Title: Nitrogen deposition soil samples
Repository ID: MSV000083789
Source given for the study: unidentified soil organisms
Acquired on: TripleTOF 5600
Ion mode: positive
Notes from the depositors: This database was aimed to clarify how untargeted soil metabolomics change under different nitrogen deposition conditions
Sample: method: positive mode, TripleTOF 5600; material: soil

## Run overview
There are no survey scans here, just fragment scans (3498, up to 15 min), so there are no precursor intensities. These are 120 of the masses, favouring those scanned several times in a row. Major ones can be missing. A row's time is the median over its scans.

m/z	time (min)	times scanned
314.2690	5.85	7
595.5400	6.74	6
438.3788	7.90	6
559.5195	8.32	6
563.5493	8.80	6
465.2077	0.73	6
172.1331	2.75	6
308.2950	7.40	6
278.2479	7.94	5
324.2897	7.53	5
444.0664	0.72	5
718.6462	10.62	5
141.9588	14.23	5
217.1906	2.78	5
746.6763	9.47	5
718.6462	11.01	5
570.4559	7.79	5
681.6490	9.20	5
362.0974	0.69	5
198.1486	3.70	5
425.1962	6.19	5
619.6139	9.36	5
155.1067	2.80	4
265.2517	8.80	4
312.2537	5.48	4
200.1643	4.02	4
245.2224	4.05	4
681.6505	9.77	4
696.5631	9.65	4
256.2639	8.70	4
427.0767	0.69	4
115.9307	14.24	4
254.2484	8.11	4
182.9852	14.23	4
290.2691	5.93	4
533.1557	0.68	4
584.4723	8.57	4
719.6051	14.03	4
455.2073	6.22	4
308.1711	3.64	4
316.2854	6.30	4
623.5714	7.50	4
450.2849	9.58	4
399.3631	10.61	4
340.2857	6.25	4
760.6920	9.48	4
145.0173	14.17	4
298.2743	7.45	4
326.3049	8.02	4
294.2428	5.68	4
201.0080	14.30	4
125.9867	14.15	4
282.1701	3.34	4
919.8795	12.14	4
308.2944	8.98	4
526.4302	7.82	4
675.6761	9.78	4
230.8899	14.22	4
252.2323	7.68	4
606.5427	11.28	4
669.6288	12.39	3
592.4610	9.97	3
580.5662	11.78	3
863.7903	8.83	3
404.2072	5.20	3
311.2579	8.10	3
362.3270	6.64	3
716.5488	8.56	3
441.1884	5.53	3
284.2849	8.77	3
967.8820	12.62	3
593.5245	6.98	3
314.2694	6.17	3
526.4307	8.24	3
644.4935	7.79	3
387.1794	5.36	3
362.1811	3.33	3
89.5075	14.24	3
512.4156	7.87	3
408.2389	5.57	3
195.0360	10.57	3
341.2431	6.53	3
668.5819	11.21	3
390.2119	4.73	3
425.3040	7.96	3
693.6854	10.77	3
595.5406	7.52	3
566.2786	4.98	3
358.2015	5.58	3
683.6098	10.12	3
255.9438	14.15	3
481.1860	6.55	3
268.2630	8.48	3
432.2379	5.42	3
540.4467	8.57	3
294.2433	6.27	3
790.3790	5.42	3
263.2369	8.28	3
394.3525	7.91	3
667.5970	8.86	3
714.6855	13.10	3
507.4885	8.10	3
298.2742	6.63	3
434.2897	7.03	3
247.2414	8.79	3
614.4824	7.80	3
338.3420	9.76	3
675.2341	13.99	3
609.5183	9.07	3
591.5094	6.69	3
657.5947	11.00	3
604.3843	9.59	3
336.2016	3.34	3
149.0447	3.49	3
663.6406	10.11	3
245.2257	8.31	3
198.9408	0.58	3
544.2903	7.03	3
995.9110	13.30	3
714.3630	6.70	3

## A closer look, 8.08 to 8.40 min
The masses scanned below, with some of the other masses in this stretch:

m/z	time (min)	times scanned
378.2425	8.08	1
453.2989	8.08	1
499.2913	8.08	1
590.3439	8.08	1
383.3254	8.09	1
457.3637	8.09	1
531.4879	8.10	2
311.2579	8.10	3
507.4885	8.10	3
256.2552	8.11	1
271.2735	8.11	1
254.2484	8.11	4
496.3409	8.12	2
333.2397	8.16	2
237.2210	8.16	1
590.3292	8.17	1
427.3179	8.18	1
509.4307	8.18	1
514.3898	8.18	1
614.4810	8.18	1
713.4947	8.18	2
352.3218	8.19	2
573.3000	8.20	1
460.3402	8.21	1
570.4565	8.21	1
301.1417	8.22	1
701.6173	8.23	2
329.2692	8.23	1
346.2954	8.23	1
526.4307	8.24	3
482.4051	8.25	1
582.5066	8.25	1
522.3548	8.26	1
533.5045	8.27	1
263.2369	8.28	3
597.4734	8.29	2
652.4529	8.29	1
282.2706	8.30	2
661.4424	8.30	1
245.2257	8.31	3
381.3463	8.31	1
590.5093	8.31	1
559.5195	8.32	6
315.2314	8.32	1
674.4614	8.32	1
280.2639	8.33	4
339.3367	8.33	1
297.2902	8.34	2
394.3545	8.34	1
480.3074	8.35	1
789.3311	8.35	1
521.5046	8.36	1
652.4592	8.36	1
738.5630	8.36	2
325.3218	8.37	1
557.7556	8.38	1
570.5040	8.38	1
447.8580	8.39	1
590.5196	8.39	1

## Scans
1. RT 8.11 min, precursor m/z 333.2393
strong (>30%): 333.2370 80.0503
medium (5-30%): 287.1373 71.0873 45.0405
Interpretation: Composition C19H34NaO3+; not identified further. Another ion of the same compound would help confirm this.

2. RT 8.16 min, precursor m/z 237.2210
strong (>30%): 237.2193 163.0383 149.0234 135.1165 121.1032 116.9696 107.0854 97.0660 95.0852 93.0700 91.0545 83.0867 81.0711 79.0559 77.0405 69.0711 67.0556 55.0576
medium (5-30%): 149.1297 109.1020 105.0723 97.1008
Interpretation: Composition C16H29O+; not identified further.
Annotated peaks: 67.0556 C5H7+ | 69.0711 C5H9+ | 79.0559 C6H7+ | 81.0711 C6H9+ | 83.0867 C6H11+ | 91.0545 C7H7+ | 93.0700 C7H9+ | 95.0852 C7H11+ | 97.0660 C6H9O+ | 97.1008 C7H13+ | 107.0854 C8H11+ | 109.1020 C8H13+ | 135.1165 C10H15+ | 237.2193 C16H29O+ (precursor)

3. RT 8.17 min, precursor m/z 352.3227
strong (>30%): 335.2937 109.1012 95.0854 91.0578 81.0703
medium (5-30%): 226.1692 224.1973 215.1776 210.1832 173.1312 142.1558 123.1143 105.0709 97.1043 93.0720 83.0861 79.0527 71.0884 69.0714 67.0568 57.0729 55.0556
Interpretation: Likely formula C22H38O2 ([M+NH4]+, ion C22H42NO2+).
Annotated peaks: 55.0556 C4H7+ | 69.0714 C5H9+ | 81.0703 C6H9+ | 83.0861 C6H11+ | 95.0854 C7H11+ | 105.0709 C8H9+ | 109.1012 C8H13+ | 173.1312 C13H17+ | 335.2937 C22H39O2+ loss of NH3

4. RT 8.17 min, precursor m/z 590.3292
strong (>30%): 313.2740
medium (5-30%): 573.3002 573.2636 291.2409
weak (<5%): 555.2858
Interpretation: Best ion formula, uncertain: C25H53NO12P+. Another ion of the same compound would help confirm this.
Annotated peaks: 313.2740 C19H37O3+ | 573.3002 C25H50O12P+ loss of NH3

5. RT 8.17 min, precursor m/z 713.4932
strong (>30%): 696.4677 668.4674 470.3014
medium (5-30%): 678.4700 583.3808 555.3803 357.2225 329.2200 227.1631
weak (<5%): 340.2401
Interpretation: Losses from the precursor: NH3 to 696.4677. Tentative formulas, best first: C45H65N2O5+ 0.09. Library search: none.

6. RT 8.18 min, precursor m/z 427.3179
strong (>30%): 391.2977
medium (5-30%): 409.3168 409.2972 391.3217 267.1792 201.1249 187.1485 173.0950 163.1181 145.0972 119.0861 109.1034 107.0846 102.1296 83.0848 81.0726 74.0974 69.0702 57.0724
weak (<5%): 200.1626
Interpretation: Losses from the precursor: 2 H2O to 391.2977. Low-mass fragments fit 119.0861 C9H11+, 83.0848 C6H11+, 74.0974 C4H12N+, 69.0702 C5H9+. Formula: undetermined. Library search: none.

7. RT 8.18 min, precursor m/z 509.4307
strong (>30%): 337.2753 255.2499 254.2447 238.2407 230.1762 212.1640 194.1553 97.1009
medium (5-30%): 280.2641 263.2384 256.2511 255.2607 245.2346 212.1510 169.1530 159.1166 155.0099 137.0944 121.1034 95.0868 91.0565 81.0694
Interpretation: Low-mass fragments fit 97.1009 C7H13+, 95.0868 C7H11+. Formula: undetermined. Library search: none.

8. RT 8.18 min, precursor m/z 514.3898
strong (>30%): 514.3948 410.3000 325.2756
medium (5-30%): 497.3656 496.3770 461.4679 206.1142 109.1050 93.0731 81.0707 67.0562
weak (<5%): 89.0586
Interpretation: Formula only (level 4): ion C32H52NO4+; adduct uncertain.
Annotated peaks: 81.0707 C6H9+ | 325.2756 C20H37O3+ | 496.3770 C32H50NO3+ loss of H2O | 497.3656 C32H49O4+ loss of NH3 | 514.3948 C32H52NO4+ (precursor)

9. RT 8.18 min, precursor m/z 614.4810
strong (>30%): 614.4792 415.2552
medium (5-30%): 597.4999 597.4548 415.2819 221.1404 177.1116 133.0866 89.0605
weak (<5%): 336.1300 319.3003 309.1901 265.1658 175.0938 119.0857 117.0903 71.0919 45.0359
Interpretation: Likely formula C31H64O10 ([M+NH4]+, ion C31H68NO10+).
Possible structures for C31H64O10 [M+NH4]+ (probability): CCCCCCCCCCCCCOCCOCCOCCOCCOCCOCCOCCOCCOCCO: 0.05 | CCCCCCCC(CCCCC)OCCOCCOCCOCCOCCOCCOCCOCCOCCO: 0.05 | CCCCCCCCCCCC(C)OCCOCCOCCOCCOCCOCCOCCOCCOCCO (in silico): 0.03 | none of these: 0.87
Annotated peaks: 89.0605 C4H9O2+ | 117.0903 C6H13O2+ | 119.0857 C9H11+ | 133.0866 C6H13O3+ | 177.1116 C8H17O4+ | 221.1404 C10H21O5+ | 265.1658 C12H25O6+ | 309.1901 C14H29O7+ | 319.3003 C22H39O+ | 415.2552 C18H39O10+ | 597.4548 C31H65O10+ loss of NH3 | 614.4792 C31H68NO10+ (precursor)

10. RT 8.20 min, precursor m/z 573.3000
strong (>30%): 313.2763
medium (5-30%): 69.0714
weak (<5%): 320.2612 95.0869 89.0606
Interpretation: Probably LPI 16:0, C25H49O12P, as [M+H]+.
Annotated peaks: 69.0714 C5H9+ | 89.0606 C4H9O2+ | 95.0869 C7H11+ | 313.2763 C19H37O3+

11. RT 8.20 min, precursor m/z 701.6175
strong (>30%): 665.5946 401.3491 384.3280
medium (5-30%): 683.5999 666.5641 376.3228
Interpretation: Tentatively CCCCCCC(O)CCCCCCCCCCC(=O)NCc1cccc(CNC(=O)CCCCCCCCCCC(O)CCCCCC)c1 or a related isomer (C44H80N2O4, [M+H]+). Class: Fatty Acyls.
Annotated peaks: 376.3228 C24H42NO2+ | 384.3280 C26H42NO+ | 665.5946 C44H77N2O2+ loss of 2 H2O

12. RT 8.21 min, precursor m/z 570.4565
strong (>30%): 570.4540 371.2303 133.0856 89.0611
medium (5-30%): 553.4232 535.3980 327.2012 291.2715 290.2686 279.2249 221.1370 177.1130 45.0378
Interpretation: Likely formula C29H60O9 ([M+NH4]+, ion C29H64NO9+).
Possible structures for C29H60O9 [M+NH4]+ (probability): CCCCCCCCCCCC(C)OCCOCCOCCOCCOCCOCCOCCOCCO: 0.42 | CCCCCCCCCCCCCOCCOCCOCCOCCOCCOCCOCCOCCO: 0.04 | CCCCCCCCCCC(CC)OCCOCCOCCOCCOCCOCCOCCOCCO (in silico): 0.03 | none of these: 0.51
Annotated peaks: 89.0611 C4H9O2+ | 133.0856 C6H13O3+ | 177.1130 C8H17O4+ | 221.1370 C10H21O5+ | 290.2686 C16H36NO3+ | 291.2715 C20H35O+ | 327.2012 C14H31O8+ | 371.2303 C16H35O9+ | 570.4540 C29H64NO9+ (precursor)

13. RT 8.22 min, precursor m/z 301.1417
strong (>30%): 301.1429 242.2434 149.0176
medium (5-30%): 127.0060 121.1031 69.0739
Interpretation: Best ion formula, uncertain: C16H22NaO4+. Another ion of the same compound would help confirm this.

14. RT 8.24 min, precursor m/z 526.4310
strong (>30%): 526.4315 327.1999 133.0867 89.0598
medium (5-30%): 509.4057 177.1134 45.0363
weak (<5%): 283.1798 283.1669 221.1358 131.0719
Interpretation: Likely formula C27H56O8 ([M+NH4]+, ion C27H60NO8+). Class: Organooxygen compounds.
Annotated peaks: 131.0719 C6H11O3+ | 327.1999 C14H31O8+ | 509.4057 C27H57O8+ loss of NH3 | 526.4315 C27H60NO8+ (precursor)

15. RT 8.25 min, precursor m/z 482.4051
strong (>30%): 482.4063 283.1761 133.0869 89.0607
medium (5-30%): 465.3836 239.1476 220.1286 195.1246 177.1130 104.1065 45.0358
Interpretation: Likely formula C25H52O7 ([M+NH4]+, ion C25H56NO7+).
Possible structures for C25H52O7 [M+NH4]+ (probability): CCCCCCCCCCCCCOCCOCCOCCOCCOCCOCCO: 0.13 | CCCCCCCCCCCC(C)OCCOCCOCCOCCOCCOCCO (in silico): 0.07 | none of these: 0.80
Annotated peaks: 195.1246 C8H19O5+ | 239.1476 C10H23O6+ | 283.1761 C12H27O7+ | 465.3836 C25H53O7+ loss of NH3 | 482.4063 C25H56NO7+ (precursor)

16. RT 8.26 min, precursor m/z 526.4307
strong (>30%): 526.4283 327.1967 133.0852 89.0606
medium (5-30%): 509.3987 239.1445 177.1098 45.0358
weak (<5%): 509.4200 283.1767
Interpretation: Composition C27H60NO8+; not identified further. A better scan would help confirm this.

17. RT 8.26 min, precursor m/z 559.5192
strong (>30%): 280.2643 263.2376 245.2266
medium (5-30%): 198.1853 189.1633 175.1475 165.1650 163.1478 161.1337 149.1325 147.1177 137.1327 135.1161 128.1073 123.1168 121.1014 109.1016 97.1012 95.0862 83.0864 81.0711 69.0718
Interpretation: Composition C36H67N2O2+; not identified further.
Annotated peaks: 81.0711 C6H9+ | 83.0864 C6H11+ | 95.0862 C7H11+ | 97.1012 C7H13+ | 109.1016 C8H13+ | 121.1014 C9H13+ | 123.1168 C9H15+ | 128.1073 C7H14NO+ | 135.1161 C10H15+ | 137.1327 C10H17+ | 147.1177 C11H15+ | 149.1325 C11H17+ | 161.1337 C12H17+ | 163.1478 C12H19+ | 165.1650 C12H21+ | 175.1475 C13H19+ | 189.1633 C14H21+ | 198.1853 C12H24NO+ | 245.2266 C18H29+ | 263.2376 C18H31O+ | 280.2643 C18H34NO+

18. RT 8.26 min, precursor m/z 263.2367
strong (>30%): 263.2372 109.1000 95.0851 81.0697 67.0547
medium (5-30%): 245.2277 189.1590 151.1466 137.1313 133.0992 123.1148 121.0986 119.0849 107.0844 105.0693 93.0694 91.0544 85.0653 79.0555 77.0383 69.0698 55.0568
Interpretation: Composition C18H31O+; not identified further. Class: Fatty Acyls.
Annotated peaks: 67.0547 C5H7+ | 69.0698 C5H9+ | 77.0383 C6H5+ | 79.0555 C6H7+ | 81.0697 C6H9+ | 85.0653 C5H9O+ | 91.0544 C7H7+ | 93.0694 C7H9+ | 95.0851 C7H11+ | 105.0693 C8H9+ | 107.0844 C8H11+ | 109.1000 C8H13+ | 119.0849 C9H11+ | 137.1313 C10H17+ | 245.2277 C18H29+ loss of H2O | 263.2372 C18H31O+ (precursor)

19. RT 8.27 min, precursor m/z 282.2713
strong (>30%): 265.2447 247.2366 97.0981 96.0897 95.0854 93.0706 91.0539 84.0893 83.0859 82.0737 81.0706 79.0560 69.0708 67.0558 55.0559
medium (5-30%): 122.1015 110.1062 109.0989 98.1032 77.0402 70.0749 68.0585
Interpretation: Best ion formula, uncertain: C18H34NO+. The selected precursor is its M+2 isotope peak.

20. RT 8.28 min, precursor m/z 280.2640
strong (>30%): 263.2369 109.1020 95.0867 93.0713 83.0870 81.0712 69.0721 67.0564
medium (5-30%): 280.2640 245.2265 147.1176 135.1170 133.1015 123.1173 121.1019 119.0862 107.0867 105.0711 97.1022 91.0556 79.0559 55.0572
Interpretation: Composition C18H34NO+; not identified further. Class: Fatty Acyls.
Annotated peaks: 79.0559 C6H7+ | 81.0712 C6H9+ | 83.0870 C6H11+ | 91.0556 C7H7+ | 93.0713 C7H9+ | 95.0867 C7H11+ | 97.1022 C7H13+ | 105.0711 C8H9+ | 107.0867 C8H11+ | 109.1020 C8H13+ | 119.0862 C9H11+ | 121.1019 C9H13+ | 123.1173 C9H15+ | 133.1015 C10H13+ | 135.1170 C10H15+ | 147.1176 C11H15+ | 245.2265 C18H29+ loss of H2O + NH3 | 263.2369 C18H31O+ loss of NH3 | 280.2640 C18H34NO+ (precursor)

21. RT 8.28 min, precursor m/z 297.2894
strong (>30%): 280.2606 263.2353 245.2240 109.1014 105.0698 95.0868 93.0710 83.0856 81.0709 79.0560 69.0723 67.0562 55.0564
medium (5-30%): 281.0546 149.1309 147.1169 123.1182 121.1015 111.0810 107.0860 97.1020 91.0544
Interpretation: Composition C18H37N2O+; not identified further. Another ion of the same compound would help confirm this.
Annotated peaks: 81.0709 C6H9+ | 83.0856 C6H11+ | 91.0544 C7H7+ | 93.0710 C7H9+ | 95.0868 C7H11+ | 97.1020 C7H13+ | 105.0698 C8H9+ | 107.0860 C8H11+ | 109.1014 C8H13+ | 111.0810 C7H11O+ | 121.1015 C9H13+ | 123.1182 C9H15+ | 147.1169 C11H15+

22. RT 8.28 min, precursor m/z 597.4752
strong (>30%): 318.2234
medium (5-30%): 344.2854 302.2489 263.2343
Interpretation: Composition C36H66KN2O2+; not identified further. Another ion of the same compound would help confirm this.

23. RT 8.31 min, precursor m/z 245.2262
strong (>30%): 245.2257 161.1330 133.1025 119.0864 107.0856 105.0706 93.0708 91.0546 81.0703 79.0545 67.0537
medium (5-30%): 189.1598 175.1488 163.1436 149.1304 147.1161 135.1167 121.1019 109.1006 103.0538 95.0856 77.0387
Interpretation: Composition C18H29+; not identified further.
Annotated peaks: 67.0537 C5H7+ | 77.0387 C6H5+ | 79.0545 C6H7+ | 81.0703 C6H9+ | 91.0546 C7H7+ | 93.0708 C7H9+ | 95.0856 C7H11+ | 103.0538 C8H7+ | 105.0706 C8H9+ | 107.0856 C8H11+ | 109.1006 C8H13+ | 119.0864 C9H11+ | 121.1019 C9H13+ | 133.1025 C10H13+ | 135.1167 C10H15+ | 147.1161 C11H15+ loss of C7H14 | 161.1330 C12H17+ loss of C6H12 | 175.1488 C13H19+ loss of C5H10 | 245.2257 C18H29+ (precursor)

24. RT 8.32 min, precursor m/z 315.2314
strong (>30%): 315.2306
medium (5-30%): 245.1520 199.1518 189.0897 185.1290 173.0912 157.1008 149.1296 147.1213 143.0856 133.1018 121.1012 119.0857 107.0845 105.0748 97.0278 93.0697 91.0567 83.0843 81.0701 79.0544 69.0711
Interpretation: Composition C21H31O2+; not identified further.
Annotated peaks: 69.0711 C5H9+ | 79.0544 C6H7+ | 81.0701 C6H9+ | 83.0843 C6H11+ | 93.0697 C7H9+ | 97.0278 C5H5O2+ | 107.0845 C8H11+ | 119.0857 C9H11+ | 121.1012 C9H13+ | 133.1018 C10H13+ | 143.0856 C11H11+ | 157.1008 C12H13+ | 189.0897 C12H13O2+ | 245.1520 C16H21O2+ loss of C5H10 | 315.2306 C21H31O2+ (precursor)

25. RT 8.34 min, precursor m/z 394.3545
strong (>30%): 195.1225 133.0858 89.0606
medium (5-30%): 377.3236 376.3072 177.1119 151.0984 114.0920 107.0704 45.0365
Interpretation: Likely formula C21H44O5 ([M+NH4]+, ion C21H48NO5+). Class: Organooxygen compounds.
Possible structures for C21H44O5 [M+NH4]+ (probability): 2-[2-[2-(2-tridecoxyethoxy)ethoxy]ethoxy]ethanol, CCCCCCCCCCCCCOCCOCCOCCOCCO: 0.13 | 2-[2-[2-(2-tridecan-7-yloxyethoxy)ethoxy]ethoxy]ethanol, CCCCCCC(CCCCCC)OCCOCCOCCOCCO: 0.06 | CCCCCCCCCCCC(C)OCCOCCOCCOCCO (in silico): 0.04 | none of these: 0.77
Annotated peaks: 107.0704 C4H11O3+ | 195.1225 C8H19O5+ | 377.3236 C21H45O5+ loss of NH3

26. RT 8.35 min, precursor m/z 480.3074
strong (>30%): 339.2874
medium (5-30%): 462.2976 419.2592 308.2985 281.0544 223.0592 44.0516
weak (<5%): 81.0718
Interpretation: lysophosphatidylethanolamine; LPE 18:1; C23H46NO7P; [M+H]+.
Annotated peaks: 339.2874 C21H39O3+ | 419.2592 C21H40O6P+ loss of C2H7NO | 462.2976 C23H45NO6P+ loss of H2O

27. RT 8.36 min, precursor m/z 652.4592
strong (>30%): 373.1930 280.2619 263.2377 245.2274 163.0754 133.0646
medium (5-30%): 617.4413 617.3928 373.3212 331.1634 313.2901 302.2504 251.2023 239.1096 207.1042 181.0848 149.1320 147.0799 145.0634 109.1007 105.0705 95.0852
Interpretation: Low-mass fragments fit 105.0705 C8H9+. Formula: undetermined. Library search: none.

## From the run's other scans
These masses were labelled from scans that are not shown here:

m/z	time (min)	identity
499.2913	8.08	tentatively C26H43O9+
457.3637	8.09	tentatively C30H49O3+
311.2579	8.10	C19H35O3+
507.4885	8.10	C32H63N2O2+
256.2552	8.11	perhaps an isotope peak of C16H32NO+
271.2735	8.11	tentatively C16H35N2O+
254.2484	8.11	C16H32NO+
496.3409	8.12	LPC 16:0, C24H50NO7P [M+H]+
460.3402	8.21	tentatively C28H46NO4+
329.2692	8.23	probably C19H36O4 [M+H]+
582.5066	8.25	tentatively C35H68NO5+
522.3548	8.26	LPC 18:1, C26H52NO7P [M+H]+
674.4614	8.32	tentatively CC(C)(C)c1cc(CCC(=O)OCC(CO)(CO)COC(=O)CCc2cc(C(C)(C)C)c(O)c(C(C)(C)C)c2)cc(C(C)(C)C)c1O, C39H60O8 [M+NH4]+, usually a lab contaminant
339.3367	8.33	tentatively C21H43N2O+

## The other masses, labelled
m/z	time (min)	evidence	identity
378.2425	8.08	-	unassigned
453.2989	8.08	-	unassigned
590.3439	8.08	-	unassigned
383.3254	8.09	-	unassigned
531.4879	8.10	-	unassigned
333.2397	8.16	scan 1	probably C19H34NaO3+
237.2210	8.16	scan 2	C16H29O+
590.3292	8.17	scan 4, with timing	probably [M+NH4]+ of the molecule that gives 573.3000 (likely LPI 16:0)
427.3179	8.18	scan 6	unassigned
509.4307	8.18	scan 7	unassigned
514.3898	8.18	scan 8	C32H52NO4+
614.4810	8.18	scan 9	probably C31H64O10 [M+NH4]+, in a PEG-type series, so probably a contaminant
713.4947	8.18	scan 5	unassigned
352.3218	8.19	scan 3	probably C22H38O2 [M+NH4]+
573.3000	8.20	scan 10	likely LPI 16:0, C25H49O12P [M+H]+
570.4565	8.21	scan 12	probably C29H60O9 [M+NH4]+
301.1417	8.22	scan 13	tentatively C16H22NaO4+
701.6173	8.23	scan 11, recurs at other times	tentatively CCCCCCC(O)CCCCCCCCCCC(=O)NCc1cccc(CNC(=O)CCCCCCCCCCC(O)CCCCCC)c1 or an isomer, C44H80N2O4 [M+H]+, usually a lab contaminant (perhaps background, or a peak's tail)
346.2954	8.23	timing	probably [M+NH4]+ of the molecule that gives 329.2692 (C19H36O4)
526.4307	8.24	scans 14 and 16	probably C27H56O8 [M+NH4]+, in a PEG-type series, so probably a contaminant
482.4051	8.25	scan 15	probably C25H52O7 [M+NH4]+
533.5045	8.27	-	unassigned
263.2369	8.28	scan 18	C18H31O+
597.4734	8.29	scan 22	probably C36H66KN2O2+
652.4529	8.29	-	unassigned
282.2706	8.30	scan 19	perhaps an isotope peak of C18H34NO+
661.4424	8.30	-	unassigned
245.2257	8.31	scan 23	C18H29+
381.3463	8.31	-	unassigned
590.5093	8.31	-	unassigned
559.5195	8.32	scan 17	C36H67N2O2+
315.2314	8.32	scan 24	C21H31O2+
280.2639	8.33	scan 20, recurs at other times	C18H34NO+ (perhaps background, or a peak's tail)
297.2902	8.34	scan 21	probably C18H37N2O+
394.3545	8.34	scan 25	probably C21H44O5 [M+NH4]+, in a PEG-type series, so probably a contaminant
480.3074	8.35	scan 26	LPE 18:1, C23H46NO7P [M+H]+
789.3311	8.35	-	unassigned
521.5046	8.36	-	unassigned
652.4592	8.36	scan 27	unassigned
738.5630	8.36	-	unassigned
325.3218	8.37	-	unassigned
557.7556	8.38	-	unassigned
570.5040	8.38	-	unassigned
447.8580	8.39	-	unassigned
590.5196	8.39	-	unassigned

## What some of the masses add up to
- At 8.20 min, 2 masses probably come from one molecule, likely LPI 16:0 (C25H49O12P): 573.3000 [M+H]+ and 590.3292 [M+NH4]+.
- At 8.23 min, 2 masses probably come from one molecule, C19H36O4: 329.2692 [M+H]+ and 346.2954 [M+NH4]+.